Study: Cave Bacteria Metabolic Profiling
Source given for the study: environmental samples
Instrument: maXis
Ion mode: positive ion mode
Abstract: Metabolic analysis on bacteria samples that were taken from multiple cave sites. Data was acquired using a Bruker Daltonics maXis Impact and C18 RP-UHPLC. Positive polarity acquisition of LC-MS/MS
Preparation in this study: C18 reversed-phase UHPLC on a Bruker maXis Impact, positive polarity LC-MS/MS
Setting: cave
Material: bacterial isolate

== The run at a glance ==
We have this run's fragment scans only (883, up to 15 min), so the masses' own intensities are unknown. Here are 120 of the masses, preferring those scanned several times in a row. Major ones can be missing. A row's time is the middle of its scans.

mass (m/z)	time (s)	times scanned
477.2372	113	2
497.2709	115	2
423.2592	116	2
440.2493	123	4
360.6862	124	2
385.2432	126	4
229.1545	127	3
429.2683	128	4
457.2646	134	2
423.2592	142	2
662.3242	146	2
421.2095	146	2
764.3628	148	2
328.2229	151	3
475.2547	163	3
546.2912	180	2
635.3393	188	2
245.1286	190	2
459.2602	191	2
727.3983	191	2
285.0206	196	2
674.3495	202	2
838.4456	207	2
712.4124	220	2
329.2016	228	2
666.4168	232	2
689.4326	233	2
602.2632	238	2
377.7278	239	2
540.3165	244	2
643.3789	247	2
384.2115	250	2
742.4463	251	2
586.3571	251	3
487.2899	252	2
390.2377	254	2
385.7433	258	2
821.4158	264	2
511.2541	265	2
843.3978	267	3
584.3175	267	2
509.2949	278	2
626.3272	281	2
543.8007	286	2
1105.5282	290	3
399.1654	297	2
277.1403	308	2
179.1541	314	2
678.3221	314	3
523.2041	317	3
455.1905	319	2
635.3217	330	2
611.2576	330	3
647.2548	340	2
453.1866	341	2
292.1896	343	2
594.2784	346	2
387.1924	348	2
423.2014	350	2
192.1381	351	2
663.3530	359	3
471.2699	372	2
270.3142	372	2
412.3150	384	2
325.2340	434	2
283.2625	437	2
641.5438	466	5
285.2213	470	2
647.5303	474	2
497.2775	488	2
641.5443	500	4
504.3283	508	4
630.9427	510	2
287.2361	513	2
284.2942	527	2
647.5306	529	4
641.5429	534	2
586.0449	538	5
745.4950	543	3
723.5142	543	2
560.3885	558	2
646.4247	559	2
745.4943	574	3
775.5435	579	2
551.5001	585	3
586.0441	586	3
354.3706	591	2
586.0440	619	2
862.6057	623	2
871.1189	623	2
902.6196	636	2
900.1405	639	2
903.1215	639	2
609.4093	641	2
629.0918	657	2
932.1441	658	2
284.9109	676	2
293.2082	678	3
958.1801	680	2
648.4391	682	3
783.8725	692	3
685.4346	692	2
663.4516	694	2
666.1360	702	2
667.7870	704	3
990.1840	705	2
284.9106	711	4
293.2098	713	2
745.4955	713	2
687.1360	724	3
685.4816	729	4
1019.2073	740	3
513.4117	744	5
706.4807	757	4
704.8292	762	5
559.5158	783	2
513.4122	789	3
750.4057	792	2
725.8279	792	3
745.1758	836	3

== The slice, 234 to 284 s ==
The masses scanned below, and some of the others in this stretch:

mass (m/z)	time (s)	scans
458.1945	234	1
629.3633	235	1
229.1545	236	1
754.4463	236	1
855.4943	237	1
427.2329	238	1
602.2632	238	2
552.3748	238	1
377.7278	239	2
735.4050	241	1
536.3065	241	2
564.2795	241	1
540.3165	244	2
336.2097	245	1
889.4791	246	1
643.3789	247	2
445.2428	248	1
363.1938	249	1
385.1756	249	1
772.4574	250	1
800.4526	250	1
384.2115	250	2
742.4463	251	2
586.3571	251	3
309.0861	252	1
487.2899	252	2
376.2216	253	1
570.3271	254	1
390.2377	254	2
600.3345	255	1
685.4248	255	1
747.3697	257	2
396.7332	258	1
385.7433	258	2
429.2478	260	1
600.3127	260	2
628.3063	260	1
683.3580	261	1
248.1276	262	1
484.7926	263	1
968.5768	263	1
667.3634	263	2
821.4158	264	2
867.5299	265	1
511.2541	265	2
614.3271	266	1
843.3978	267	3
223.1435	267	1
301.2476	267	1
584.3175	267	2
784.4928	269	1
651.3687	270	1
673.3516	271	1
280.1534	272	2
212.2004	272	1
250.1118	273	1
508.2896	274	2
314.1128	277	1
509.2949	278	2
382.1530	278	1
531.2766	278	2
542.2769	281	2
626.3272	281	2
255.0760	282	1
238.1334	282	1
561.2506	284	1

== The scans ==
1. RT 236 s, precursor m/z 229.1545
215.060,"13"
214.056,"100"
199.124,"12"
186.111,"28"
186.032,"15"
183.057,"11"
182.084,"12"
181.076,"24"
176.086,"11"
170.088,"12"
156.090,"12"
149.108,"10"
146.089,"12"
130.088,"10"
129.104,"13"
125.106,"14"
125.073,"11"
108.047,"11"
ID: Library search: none. Formula: undetermined. Low-mass fragments fit 130.088 C6H12NO2+, 129.104 C6H13N2O+.

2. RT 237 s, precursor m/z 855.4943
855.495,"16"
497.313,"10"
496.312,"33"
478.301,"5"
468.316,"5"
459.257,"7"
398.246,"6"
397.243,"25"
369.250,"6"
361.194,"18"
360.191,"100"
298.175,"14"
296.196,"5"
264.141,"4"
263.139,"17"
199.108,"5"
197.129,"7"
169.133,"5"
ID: Tentatively CC(C)C(NC(=O)C(NC(=O)C1CCCN1C(=O)C(N)C(C)O)C(C)C)C(=O)NC(C(=O)N1CCCC1C(=O)N1CCCC1C(=O)NC(Cc1ccccc1)C(=O)O)C(C)C or a related isomer (C43H66N8O10, [M+H]+).
Peaks: 169.133 C9H17N2O+ | 197.129 C10H17N2O2+ | 199.108 C9H15N2O3+ | 855.495 C43H67N8O10+ (precursor)

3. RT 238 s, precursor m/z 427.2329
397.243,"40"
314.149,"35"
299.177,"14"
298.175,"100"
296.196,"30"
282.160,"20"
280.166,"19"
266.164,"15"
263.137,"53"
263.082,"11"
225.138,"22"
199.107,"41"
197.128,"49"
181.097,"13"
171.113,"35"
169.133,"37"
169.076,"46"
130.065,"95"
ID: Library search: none. Formula: undetermined.

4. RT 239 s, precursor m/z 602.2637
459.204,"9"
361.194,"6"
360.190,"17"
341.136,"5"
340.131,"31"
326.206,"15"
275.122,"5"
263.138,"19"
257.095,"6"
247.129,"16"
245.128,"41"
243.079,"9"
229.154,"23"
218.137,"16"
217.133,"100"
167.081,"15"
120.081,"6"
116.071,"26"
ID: C29H40N5O7S+; most likely C29H39N5O7S as [M+H]+. No structure assigned.
Chance of each structure for C29H39N5O7S [M+H]+: CSCCC(NC(=O)C1CCC(=O)N1)C(=O)N1CCCC1C(=O)NC(Cc1ccccc1)C(=O)N1CCCC1C(=O)O (in silico) (0.22) | something else (0.78)
Peaks: 116.071 C5H10NO2+ | 120.081 C8H10N+ | 167.081 C8H11N2O2+ | 217.133 C13H17N2O+ | 229.154 C11H21N2O3+ | 245.128 C14H17N2O2+

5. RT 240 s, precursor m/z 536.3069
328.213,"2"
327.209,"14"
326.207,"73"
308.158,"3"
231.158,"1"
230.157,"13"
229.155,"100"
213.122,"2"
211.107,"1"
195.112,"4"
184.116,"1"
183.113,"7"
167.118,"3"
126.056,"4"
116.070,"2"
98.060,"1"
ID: C26H42N5O7+; most likely C26H41N5O7 as [M+H]+. No structure assigned. Class: Polypeptides.
Chance of each structure for C26H41N5O7 [M+H]+: CCC(C)C(NC(=O)C1CCCN1C(=O)C1CCCN1C(=O)C(NC(=O)C1CCC(=O)N1)C(C)C)C(=O)O (in silico) (0.10) | CC(C)CC(NC(=O)C1CCCN1C(=O)C1CCCN1C(=O)C(NC(=O)C1CCC(=O)N1)C(C)C)C(=O)O (in silico) (0.06) | something else (0.84)
Peaks: 183.113 C9H15N2O2+ | 195.112 C10H15N2O2+ | 229.155 C11H21N2O3+

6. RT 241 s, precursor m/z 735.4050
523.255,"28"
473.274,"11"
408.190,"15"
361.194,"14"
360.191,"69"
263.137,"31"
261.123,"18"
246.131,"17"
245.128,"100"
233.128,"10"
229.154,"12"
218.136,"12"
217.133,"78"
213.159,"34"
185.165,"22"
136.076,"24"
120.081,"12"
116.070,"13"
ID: Tentatively CC(C)CC(N)C(=O)NC(C(=O)NC(Cc1ccc(O)cc1)C(=O)N1CCCC1C(=O)NC(Cc1ccccc1)C(=O)N1CCCC1C(=O)O)C(C)C or a related isomer (C39H54N6O8, [M+H]+). Class: Polypeptides.
Chance of each structure for C39H54N6O8 [M+H]+: CC(C)CC(N)C(=O)NC(C(=O)NC(Cc1ccc(O)cc1)C(=O)N1CCCC1C(=O)NC(Cc1ccccc1)C(=O)N1CCCC1C(=O)O)C(C)C (0.38) | CCC(C)C(NC(=O)C(N)C(C)C)C(=O)NC(Cc1ccc(O)cc1)C(=O)N1CCCC1C(=O)NC(Cc1ccccc1)C(=O)N1CCCC1C(=O)O (in silico) (0.03) | something else (0.59)
Peaks: 116.070 C5H10NO2+ | 120.081 C8H10N+ | 136.076 C8H10NO+ | 185.165 C10H21N2O+ | 213.159 C11H21N2O2+ | 217.133 C13H17N2O+ | 229.154 C11H21N2O3+ | 233.128 C13H17N2O2+ | 245.128 C14H17N2O2+ | 261.123 C14H17N2O3+

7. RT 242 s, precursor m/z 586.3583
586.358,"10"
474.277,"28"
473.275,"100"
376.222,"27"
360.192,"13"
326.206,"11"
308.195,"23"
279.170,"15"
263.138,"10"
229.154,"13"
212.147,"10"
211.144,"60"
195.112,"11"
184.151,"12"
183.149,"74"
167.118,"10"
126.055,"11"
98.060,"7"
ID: C31H48N5O6+; most likely C31H47N5O6 as [M+H]+. No structure assigned. Class: Polypeptides.
Peaks: 98.060 C5H8NO+ | 126.055 C6H8NO2+ | 167.118 C9H15N2O+ | 183.149 C10H19N2O+ | 195.112 C10H15N2O2+ | 211.144 C11H19N2O2+ | 229.154 C11H21N2O3+ | 279.170 C15H23N2O3+ | 586.358 C31H48N5O6+ (precursor)

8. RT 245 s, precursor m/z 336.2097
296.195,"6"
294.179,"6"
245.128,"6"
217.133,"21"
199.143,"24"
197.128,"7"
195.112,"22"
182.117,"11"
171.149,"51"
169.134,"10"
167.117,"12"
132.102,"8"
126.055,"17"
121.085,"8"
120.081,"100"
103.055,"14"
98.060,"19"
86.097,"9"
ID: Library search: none. Formula: undetermined. Low-mass fragments fit 103.055 C8H7+, 86.097 C5H12N+.

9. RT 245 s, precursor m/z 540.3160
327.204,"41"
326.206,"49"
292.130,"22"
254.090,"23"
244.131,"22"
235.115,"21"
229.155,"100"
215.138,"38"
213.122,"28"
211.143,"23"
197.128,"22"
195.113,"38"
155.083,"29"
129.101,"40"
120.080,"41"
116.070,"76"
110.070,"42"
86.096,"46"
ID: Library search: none. Formula: undetermined. Low-mass fragments fit 116.070 C5H10NO2+, 86.096 C5H12N+.

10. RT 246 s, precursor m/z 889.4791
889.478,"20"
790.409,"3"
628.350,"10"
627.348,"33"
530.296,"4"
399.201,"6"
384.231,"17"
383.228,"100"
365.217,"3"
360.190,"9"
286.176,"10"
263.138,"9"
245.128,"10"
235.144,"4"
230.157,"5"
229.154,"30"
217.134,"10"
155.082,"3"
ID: Tentatively CCC(C)C(NC(=O)C1CCCN1C(=O)CNC(=O)C1CCCN1C(=O)C(Cc1ccccc1)NC(=O)C1CCCN1C(=O)C(Cc1ccc(O)cc1)NC(=O)C(N)C(C)C)C(=O)O or a related isomer (C46H64N8O10, [M+H]+).
Chance of each structure for C46H64N8O10 [M+H]+: CCC(C)C(NC(=O)C1CCCN1C(=O)CNC(=O)C1CCCN1C(=O)C(Cc1ccccc1)NC(=O)C1CCCN1C(=O)C(Cc1ccc(O)cc1)NC(=O)C(N)C(C)C)C(=O)O (0.38) | something else (0.62)
Peaks: 217.134 C13H17N2O+ | 889.478 C46H65N8O10+ (precursor)

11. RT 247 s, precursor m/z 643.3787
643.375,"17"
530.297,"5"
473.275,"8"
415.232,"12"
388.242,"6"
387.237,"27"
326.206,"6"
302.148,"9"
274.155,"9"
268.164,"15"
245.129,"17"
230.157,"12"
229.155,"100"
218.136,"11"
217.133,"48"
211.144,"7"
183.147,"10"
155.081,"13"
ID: Tentatively CCC(C)C(NC(=O)C1CCCN1C(=O)C(Cc1ccccc1)NC(=O)C1CCCN1C(=O)CN)C(=O)NC(CC(C)C)C(=O)O or a related isomer (C33H50N6O7, [M+H]+).
Peaks: 155.081 C7H11N2O2+ | 211.144 C11H19N2O2+ | 217.133 C13H17N2O+ | 229.155 C11H21N2O3+ | 245.129 C14H17N2O2+ | 274.155 C15H20N3O2+ | 643.375 C33H51N6O7+ (precursor)

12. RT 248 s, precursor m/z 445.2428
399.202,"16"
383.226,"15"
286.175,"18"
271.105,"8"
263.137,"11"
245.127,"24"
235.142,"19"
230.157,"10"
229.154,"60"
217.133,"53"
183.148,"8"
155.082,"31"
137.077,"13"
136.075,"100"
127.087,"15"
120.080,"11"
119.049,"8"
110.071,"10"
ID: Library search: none. Formula: undetermined. Precursor loses C2H6O to 399.202.

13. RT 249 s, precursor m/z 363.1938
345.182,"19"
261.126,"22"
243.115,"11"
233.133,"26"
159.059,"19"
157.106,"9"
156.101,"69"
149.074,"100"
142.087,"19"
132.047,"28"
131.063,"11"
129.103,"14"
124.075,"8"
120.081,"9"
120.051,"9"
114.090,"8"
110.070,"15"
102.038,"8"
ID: Best ion formula, uncertain: C16H31N2O5S+.
Chance of each structure for C16H30N2O5S [M+H]+: CC(C)(C)C(=O)OCC(C)(C)C(O)C(=O)NCCC(=O)NCCS (0.29) | CCC(C)C(=O)N(CCC(=O)NCCS)C(=O)C(O)C(C)(C)CO (0.08) | CC(C)CC(=O)N(CCC(=O)NCCS)C(=O)C(O)C(C)(C)CO (0.07) | CCC(C)C(=O)OCC(C)(C)C(O)C(=O)NCCC(=O)NCCS (0.05) | CC(C)CC(=O)OCC(C)(C)C(O)C(=O)NCCC(=O)NCCS (0.03) | something else (0.48)
Peaks: 102.038 C4H8NS+ | 114.090 C6H12NO+ | 120.081 C8H10N+ | 124.075 C7H10NO+ | 129.103 C6H13N2O+ | 131.063 C5H11N2S+ | 132.047 C5H10NOS+ | 142.087 C7H12NO2+ | 149.074 C5H13N2OS+ | 156.101 C8H14NO2+ | 159.059 C6H11N2OS+ | 233.133 C10H21N2O2S+ | 243.115 C11H19N2O2S+ | 261.126 C11H21N2O3S+ | 345.182 C16H29N2O4S+ loss of H2O

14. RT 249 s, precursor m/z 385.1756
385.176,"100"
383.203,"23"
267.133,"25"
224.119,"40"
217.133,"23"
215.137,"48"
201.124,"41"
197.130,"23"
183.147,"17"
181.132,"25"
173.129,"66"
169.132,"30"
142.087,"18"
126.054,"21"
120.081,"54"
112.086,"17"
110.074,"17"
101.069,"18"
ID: Best ion formula, uncertain: C21H25N2O5+.
Chance of each structure for C21H24N2O5 [M+H]+: COC(=O)C(Cc1ccc(O)cc1)NC(=O)C(Cc1ccccc1)NC(C)=O (0.12) | COC(=O)C(Cc1ccccc1)NC(=O)C(Cc1ccc(O)cc1)NC(C)=O (0.06) | something else (0.82)
Peaks: 120.081 C8H10N+ | 126.054 C6H8NO2+ | 142.087 C7H12NO2+ | 169.132 C9H17N2O+ | 173.129 C8H17N2O2+ | 181.132 C10H17N2O+ | 183.147 C10H19N2O+ | 197.130 C10H17N2O2+ | 201.124 C9H17N2O3+ | 215.137 C10H19N2O3+ | 217.133 C13H17N2O+ | 267.133 C13H19N2O4+ | 385.176 C21H25N2O5+ (precursor)

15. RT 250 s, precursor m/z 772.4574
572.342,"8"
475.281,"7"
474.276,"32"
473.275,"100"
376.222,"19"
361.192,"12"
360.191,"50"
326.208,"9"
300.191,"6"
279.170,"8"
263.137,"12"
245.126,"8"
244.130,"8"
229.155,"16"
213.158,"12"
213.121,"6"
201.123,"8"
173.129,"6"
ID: C39H62N7O9+; most likely C39H61N7O9 as [M+H]+. No structure assigned. Class: Polypeptides.
Peaks: 173.129 C8H17N2O2+ | 201.123 C9H17N2O3+ | 229.155 C11H21N2O3+

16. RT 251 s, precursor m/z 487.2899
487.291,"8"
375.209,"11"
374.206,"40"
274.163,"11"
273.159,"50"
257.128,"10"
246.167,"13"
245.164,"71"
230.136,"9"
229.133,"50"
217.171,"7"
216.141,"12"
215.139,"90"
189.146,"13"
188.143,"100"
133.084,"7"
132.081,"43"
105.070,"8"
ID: C26H39N4O5+; most likely C26H38N4O5 as [M+H]+. No structure assigned.
Peaks: 105.070 C8H9+ | 132.081 C9H10N+ | 188.143 C13H18N+ | 215.139 C10H19N2O3+ | 217.171 C14H21N2+ | 229.133 C14H17N2O+ | 257.128 C15H17N2O2+ | 374.206 C20H28N3O4+ | 487.291 C26H39N4O5+ (precursor)

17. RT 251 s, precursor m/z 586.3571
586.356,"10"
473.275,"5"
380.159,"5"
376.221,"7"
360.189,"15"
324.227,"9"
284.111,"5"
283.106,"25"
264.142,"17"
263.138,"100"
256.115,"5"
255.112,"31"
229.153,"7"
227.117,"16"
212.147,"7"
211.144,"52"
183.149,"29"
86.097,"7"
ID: C31H48N5O6+; most likely C31H47N5O6 as [M+H]+. No structure assigned.
Chance of each structure for C31H47N5O6 [M+H]+: CC(C)CC(N)C(=O)N1CCCC1C(=O)NC(CC(C)C)C(=O)N1CCCC1C(=O)NC(Cc1ccccc1)C(=O)O (0.10) | CCC(C)C(NC(=O)C1CCCN1C(=O)C(N)CC(C)C)C(=O)N1CCCC1C(=O)NC(Cc1ccccc1)C(=O)O (in silico) (0.03) | something else (0.87)
Peaks: 86.097 C5H12N+ | 183.149 C10H19N2O+ | 211.144 C11H19N2O2+ | 229.153 C11H21N2O3+ | 255.112 C15H15N2O2+ | 380.159 C16H22N5O6+ | 586.356 C31H48N5O6+ (precursor)

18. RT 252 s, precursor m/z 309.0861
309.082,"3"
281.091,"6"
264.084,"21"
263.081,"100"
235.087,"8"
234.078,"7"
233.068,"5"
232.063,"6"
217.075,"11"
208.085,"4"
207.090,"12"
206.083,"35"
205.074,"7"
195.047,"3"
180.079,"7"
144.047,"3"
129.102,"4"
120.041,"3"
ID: [M+H]+ of C17H12N2O4, probably Flazin, O=C(O)c1cc2c([nH]c3ccccc32)c(-c2ccc(CO)o2)n1. Class: Harmala alkaloids.
Chance of each structure for C17H12N2O4 [M+H]+: Flazin, O=C(O)c1cc2c([nH]c3ccccc32)c(-c2ccc(CO)o2)n1 (0.79) | something else (0.21)
Peaks: 180.079 C13H10N+ | 205.074 C14H9N2+ | 217.075 C15H9N2+ loss of C2H4O4 | 235.087 C15H11N2O+ loss of C2H2O3 | 263.081 C16H11N2O2+ loss of CH2O2 | 281.091 C16H13N2O3+ loss of CO

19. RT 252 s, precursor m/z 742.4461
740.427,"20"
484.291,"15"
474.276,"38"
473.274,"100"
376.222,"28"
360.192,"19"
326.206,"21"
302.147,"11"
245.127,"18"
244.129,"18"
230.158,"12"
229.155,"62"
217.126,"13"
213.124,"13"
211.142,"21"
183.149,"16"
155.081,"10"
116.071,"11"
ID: Best ion formula, uncertain: C38H60N7O8+. A better scan would help confirm this.
Chance of each structure for C38H59N7O8 [M+H]+: CCC(C)C(NC(=O)C(NC(=O)C1CCCN1C(=O)C(Cc1ccccc1)NC(=O)C1CCCN1C(=O)CN)C(C)CC)C(=O)NC(C(=O)O)C(C)C (0.18) | CCC(C)C(NC(=O)C1CCCN1C(=O)C(Cc1ccccc1)NC(=O)C1CCCN1C(=O)CN)C(=O)NC(CC(C)C)C(=O)NC(C(=O)O)C(C)C (0.14) | something else (0.68)
Peaks: 116.071 C5H10NO2+ | 155.081 C7H11N2O2+ | 183.149 C10H19N2O+ | 213.124 C10H17N2O3+ | 229.155 C11H21N2O3+

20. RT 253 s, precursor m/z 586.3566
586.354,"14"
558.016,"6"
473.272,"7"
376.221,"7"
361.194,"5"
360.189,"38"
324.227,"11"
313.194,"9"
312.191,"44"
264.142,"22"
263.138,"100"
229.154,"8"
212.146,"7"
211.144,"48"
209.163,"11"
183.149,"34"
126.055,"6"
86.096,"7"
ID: C31H48N5O6+; most likely C31H47N5O6 as [M+H]+. No structure assigned. A better scan would help confirm this.
Peaks: 86.096 C5H12N+ | 126.055 C6H8NO2+ | 183.149 C10H19N2O+ | 211.144 C11H19N2O2+ | 229.154 C11H21N2O3+ | 263.138 C14H19N2O3+ | 473.272 C25H37N4O5+ | 586.354 C31H48N5O6+ (precursor)

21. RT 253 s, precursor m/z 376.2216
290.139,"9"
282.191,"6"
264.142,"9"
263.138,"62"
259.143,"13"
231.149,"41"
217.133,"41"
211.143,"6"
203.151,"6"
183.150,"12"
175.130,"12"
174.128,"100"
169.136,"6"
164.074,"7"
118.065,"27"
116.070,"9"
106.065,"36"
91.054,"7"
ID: Best ion formula, uncertain: C20H30N3O4+. Class: Carboxylic acids and derivatives. A better scan would help confirm this.
Peaks: 91.054 C7H7+ | 106.065 C7H8N+ | 116.070 C5H10NO2+ | 118.065 C8H8N+ | 174.128 C12H16N+ | 183.150 C10H19N2O+ | 211.143 C11H19N2O2+ | 217.133 C13H17N2O+ | 231.149 C14H19N2O+ | 259.143 C15H19N2O2+ | 263.138 C14H19N2O3+ | 290.139 C16H20NO4+ loss of C4H10N2

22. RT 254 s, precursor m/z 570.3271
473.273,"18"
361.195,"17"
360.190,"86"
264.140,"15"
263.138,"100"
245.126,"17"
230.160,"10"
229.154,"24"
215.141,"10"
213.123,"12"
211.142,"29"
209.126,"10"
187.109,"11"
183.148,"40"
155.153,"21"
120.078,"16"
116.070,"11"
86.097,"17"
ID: C30H44N5O6+; most likely C30H43N5O6 as [M+H]+. No structure assigned. Class: Polypeptides. A better scan would help confirm this.
Peaks: 86.097 C5H12N+ | 116.070 C5H10NO2+ | 155.153 C9H19N2+ | 183.148 C10H19N2O+ | 187.109 C8H15N2O3+ | 209.126 C6H17N4O4+ | 213.123 C10H17N2O3+ | 229.154 C11H21N2O3+ | 473.273 C25H37N4O5+ loss of C5H7NO

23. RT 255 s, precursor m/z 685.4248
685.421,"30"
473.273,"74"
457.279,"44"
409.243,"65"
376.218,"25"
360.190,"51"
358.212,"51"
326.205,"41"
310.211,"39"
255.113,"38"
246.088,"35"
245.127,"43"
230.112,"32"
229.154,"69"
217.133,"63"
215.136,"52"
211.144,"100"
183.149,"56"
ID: Best ion formula, uncertain: C36H57N6O7+. A better scan would help confirm this.
Peaks: 183.149 C10H19N2O+ | 211.144 C11H19N2O2+ | 217.133 C13H17N2O+ | 229.154 C11H21N2O3+ | 246.088 C12H12N3O3+ | 255.113 C15H15N2O2+

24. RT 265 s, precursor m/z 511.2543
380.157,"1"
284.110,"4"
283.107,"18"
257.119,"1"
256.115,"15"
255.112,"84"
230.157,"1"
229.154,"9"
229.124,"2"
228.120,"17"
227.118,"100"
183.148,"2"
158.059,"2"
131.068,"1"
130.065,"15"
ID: C27H35N4O6+; most likely C27H34N4O6 as [M+H]+. No structure assigned.
Peaks: 130.065 C9H8N+ | 227.118 C14H15N2O+ | 229.154 C11H21N2O3+ | 255.112 C15H15N2O2+

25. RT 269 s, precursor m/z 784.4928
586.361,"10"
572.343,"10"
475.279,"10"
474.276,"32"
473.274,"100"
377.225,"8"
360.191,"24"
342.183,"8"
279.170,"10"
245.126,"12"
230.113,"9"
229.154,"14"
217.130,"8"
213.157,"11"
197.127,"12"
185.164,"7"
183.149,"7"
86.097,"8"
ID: C41H66N7O8+; most likely C41H65N7O8 as [M+H]+. No structure assigned.
Peaks: 86.097 C5H12N+ | 183.149 C10H19N2O+ | 185.164 C10H21N2O+ | 217.130 C8H17N4O3+ | 229.154 C11H21N2O3+ | 279.170 C15H23N2O3+

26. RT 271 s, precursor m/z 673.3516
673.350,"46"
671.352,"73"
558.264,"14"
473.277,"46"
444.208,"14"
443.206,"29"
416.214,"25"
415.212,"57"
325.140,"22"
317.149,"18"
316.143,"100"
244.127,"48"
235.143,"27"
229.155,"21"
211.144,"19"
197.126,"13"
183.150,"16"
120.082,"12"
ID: C31H50N6NaO9+; most likely C31H50N6O9 as [M+Na]+. No structure assigned. This ion alone may not settle the call.
Peaks: 120.082 C8H10N+ | 183.150 C10H19N2O+ | 673.350 C31H50N6NaO9+ (precursor)

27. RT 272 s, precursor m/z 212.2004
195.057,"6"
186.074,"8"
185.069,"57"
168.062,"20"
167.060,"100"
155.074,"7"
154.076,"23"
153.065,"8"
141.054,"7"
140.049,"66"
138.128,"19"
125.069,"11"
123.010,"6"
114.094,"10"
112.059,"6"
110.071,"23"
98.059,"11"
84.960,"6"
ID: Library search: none. Formula: undetermined.

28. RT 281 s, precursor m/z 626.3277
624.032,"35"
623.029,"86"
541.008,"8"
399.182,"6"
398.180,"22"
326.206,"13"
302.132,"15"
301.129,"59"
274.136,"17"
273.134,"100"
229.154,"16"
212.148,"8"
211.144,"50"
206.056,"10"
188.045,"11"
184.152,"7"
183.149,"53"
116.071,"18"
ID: C31H44N7O7+; most likely C31H43N7O7 as [M+H]+. No structure assigned.
Peaks: 116.071 C5H10NO2+ | 183.149 C10H19N2O+ | 188.045 C9H6N3O2+ | 206.056 C9H8N3O3+ | 211.144 C11H19N2O2+ | 229.154 C11H21N2O3+

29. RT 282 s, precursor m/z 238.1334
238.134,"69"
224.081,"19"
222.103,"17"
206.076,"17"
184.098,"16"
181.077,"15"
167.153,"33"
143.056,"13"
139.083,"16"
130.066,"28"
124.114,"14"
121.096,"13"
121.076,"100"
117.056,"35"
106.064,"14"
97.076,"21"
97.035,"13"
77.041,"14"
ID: C15H16N3+; most likely C15H15N3 as [M+H]+. No structure assigned. Class: Indoles and derivatives. A better scan would help confirm this.
Peaks: 97.076 C5H9N2+ | 106.064 C7H8N+ | 121.076 C7H9N2+ | 130.066 C9H8N+ | 181.077 C12H9N2+ loss of C3H7N | 222.103 C14H12N3+ loss of CH4 | 238.134 C15H16N3+ (precursor)

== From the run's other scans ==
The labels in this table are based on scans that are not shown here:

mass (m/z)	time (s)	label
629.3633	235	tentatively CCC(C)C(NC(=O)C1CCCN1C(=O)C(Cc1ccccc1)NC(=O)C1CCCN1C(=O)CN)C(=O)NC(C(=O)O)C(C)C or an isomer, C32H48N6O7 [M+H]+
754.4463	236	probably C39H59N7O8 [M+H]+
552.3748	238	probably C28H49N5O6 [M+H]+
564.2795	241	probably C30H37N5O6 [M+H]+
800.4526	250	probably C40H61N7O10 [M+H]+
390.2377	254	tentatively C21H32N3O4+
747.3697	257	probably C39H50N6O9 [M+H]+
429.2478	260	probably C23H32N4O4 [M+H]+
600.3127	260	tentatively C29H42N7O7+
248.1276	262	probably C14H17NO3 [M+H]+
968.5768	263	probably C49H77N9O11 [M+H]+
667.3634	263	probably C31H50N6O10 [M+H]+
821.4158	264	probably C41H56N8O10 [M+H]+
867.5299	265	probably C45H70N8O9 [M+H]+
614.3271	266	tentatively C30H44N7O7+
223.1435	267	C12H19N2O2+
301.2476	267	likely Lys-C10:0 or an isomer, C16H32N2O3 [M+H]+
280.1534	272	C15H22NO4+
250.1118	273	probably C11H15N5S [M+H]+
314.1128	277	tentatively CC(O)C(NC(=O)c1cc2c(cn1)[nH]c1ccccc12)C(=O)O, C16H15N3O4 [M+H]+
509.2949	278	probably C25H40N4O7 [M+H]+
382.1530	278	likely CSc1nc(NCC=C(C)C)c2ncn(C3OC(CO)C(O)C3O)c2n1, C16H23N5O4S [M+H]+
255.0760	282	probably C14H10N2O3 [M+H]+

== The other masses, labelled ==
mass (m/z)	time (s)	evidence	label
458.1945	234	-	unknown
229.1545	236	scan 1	unknown
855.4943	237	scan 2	tentatively CC(C)C(NC(=O)C(NC(=O)C1CCCN1C(=O)C(N)C(C)O)C(C)C)C(=O)NC(C(=O)N1CCCC1C(=O)N1CCCC1C(=O)NC(Cc1ccccc1)C(=O)O)C(C)C or an isomer, C43H66N8O10 [M+H]+
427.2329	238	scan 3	unknown
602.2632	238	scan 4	probably C29H39N5O7S [M+H]+
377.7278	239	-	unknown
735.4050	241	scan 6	tentatively CC(C)CC(N)C(=O)NC(C(=O)NC(Cc1ccc(O)cc1)C(=O)N1CCCC1C(=O)NC(Cc1ccccc1)C(=O)N1CCCC1C(=O)O)C(C)C or an isomer, C39H54N6O8 [M+H]+
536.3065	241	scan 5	probably C26H41N5O7 [M+H]+
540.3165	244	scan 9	unknown
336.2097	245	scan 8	unknown
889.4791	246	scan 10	tentatively CCC(C)C(NC(=O)C1CCCN1C(=O)CNC(=O)C1CCCN1C(=O)C(Cc1ccccc1)NC(=O)C1CCCN1C(=O)C(Cc1ccc(O)cc1)NC(=O)C(N)C(C)C)C(=O)O or an isomer, C46H64N8O10 [M+H]+
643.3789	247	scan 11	tentatively CCC(C)C(NC(=O)C1CCCN1C(=O)C(Cc1ccccc1)NC(=O)C1CCCN1C(=O)CN)C(=O)NC(CC(C)C)C(=O)O or an isomer, C33H50N6O7 [M+H]+
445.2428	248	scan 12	unknown
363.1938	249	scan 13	tentatively C16H31N2O5S+
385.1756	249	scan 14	tentatively C21H25N2O5+
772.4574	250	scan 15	probably C39H61N7O9 [M+H]+
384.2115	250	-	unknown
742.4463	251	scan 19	tentatively C38H60N7O8+
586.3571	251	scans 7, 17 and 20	probably C31H47N5O6 [M+H]+
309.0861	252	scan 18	likely Flazin, C17H12N2O4 [M+H]+
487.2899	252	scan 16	probably C26H38N4O5 [M+H]+
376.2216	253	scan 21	tentatively C20H30N3O4+
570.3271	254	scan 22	probably C30H43N5O6 [M+H]+
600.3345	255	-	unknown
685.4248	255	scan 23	tentatively C36H57N6O7+
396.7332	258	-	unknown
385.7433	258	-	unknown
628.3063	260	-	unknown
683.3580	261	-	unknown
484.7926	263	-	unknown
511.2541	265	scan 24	probably C27H34N4O6 [M+H]+
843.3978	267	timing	probably [M+Na]+ of the molecule that gives 821.4158 (C41H56N8O10)
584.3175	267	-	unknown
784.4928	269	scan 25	probably C41H65N7O8 [M+H]+
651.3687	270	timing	probably [M+H]+ of the molecule that gives 673.3516 (C31H50N6O9)
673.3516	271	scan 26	probably C31H50N6O9 [M+Na]+
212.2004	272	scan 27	unknown
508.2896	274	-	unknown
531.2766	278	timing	probably [M+Na]+ of the molecule that gives 509.2949 (C25H40N4O7)
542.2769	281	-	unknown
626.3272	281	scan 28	probably C31H43N7O7 [M+H]+
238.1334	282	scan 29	probably C15H15N3 [M+H]+
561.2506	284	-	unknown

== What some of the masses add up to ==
- At 264 s, 2 masses probably come from one molecule, C41H56N8O10: 821.4158 [M+H]+ and 843.3978 [M+Na]+.
- At 271 s, 2 masses probably come from one molecule, C31H50N6O9: 673.3516 [M+Na]+ and 651.3687 [M+H]+.
- At 278 s, 2 masses probably come from one molecule, C25H40N4O7: 509.2949 [M+H]+ and 531.2766 [M+Na]+.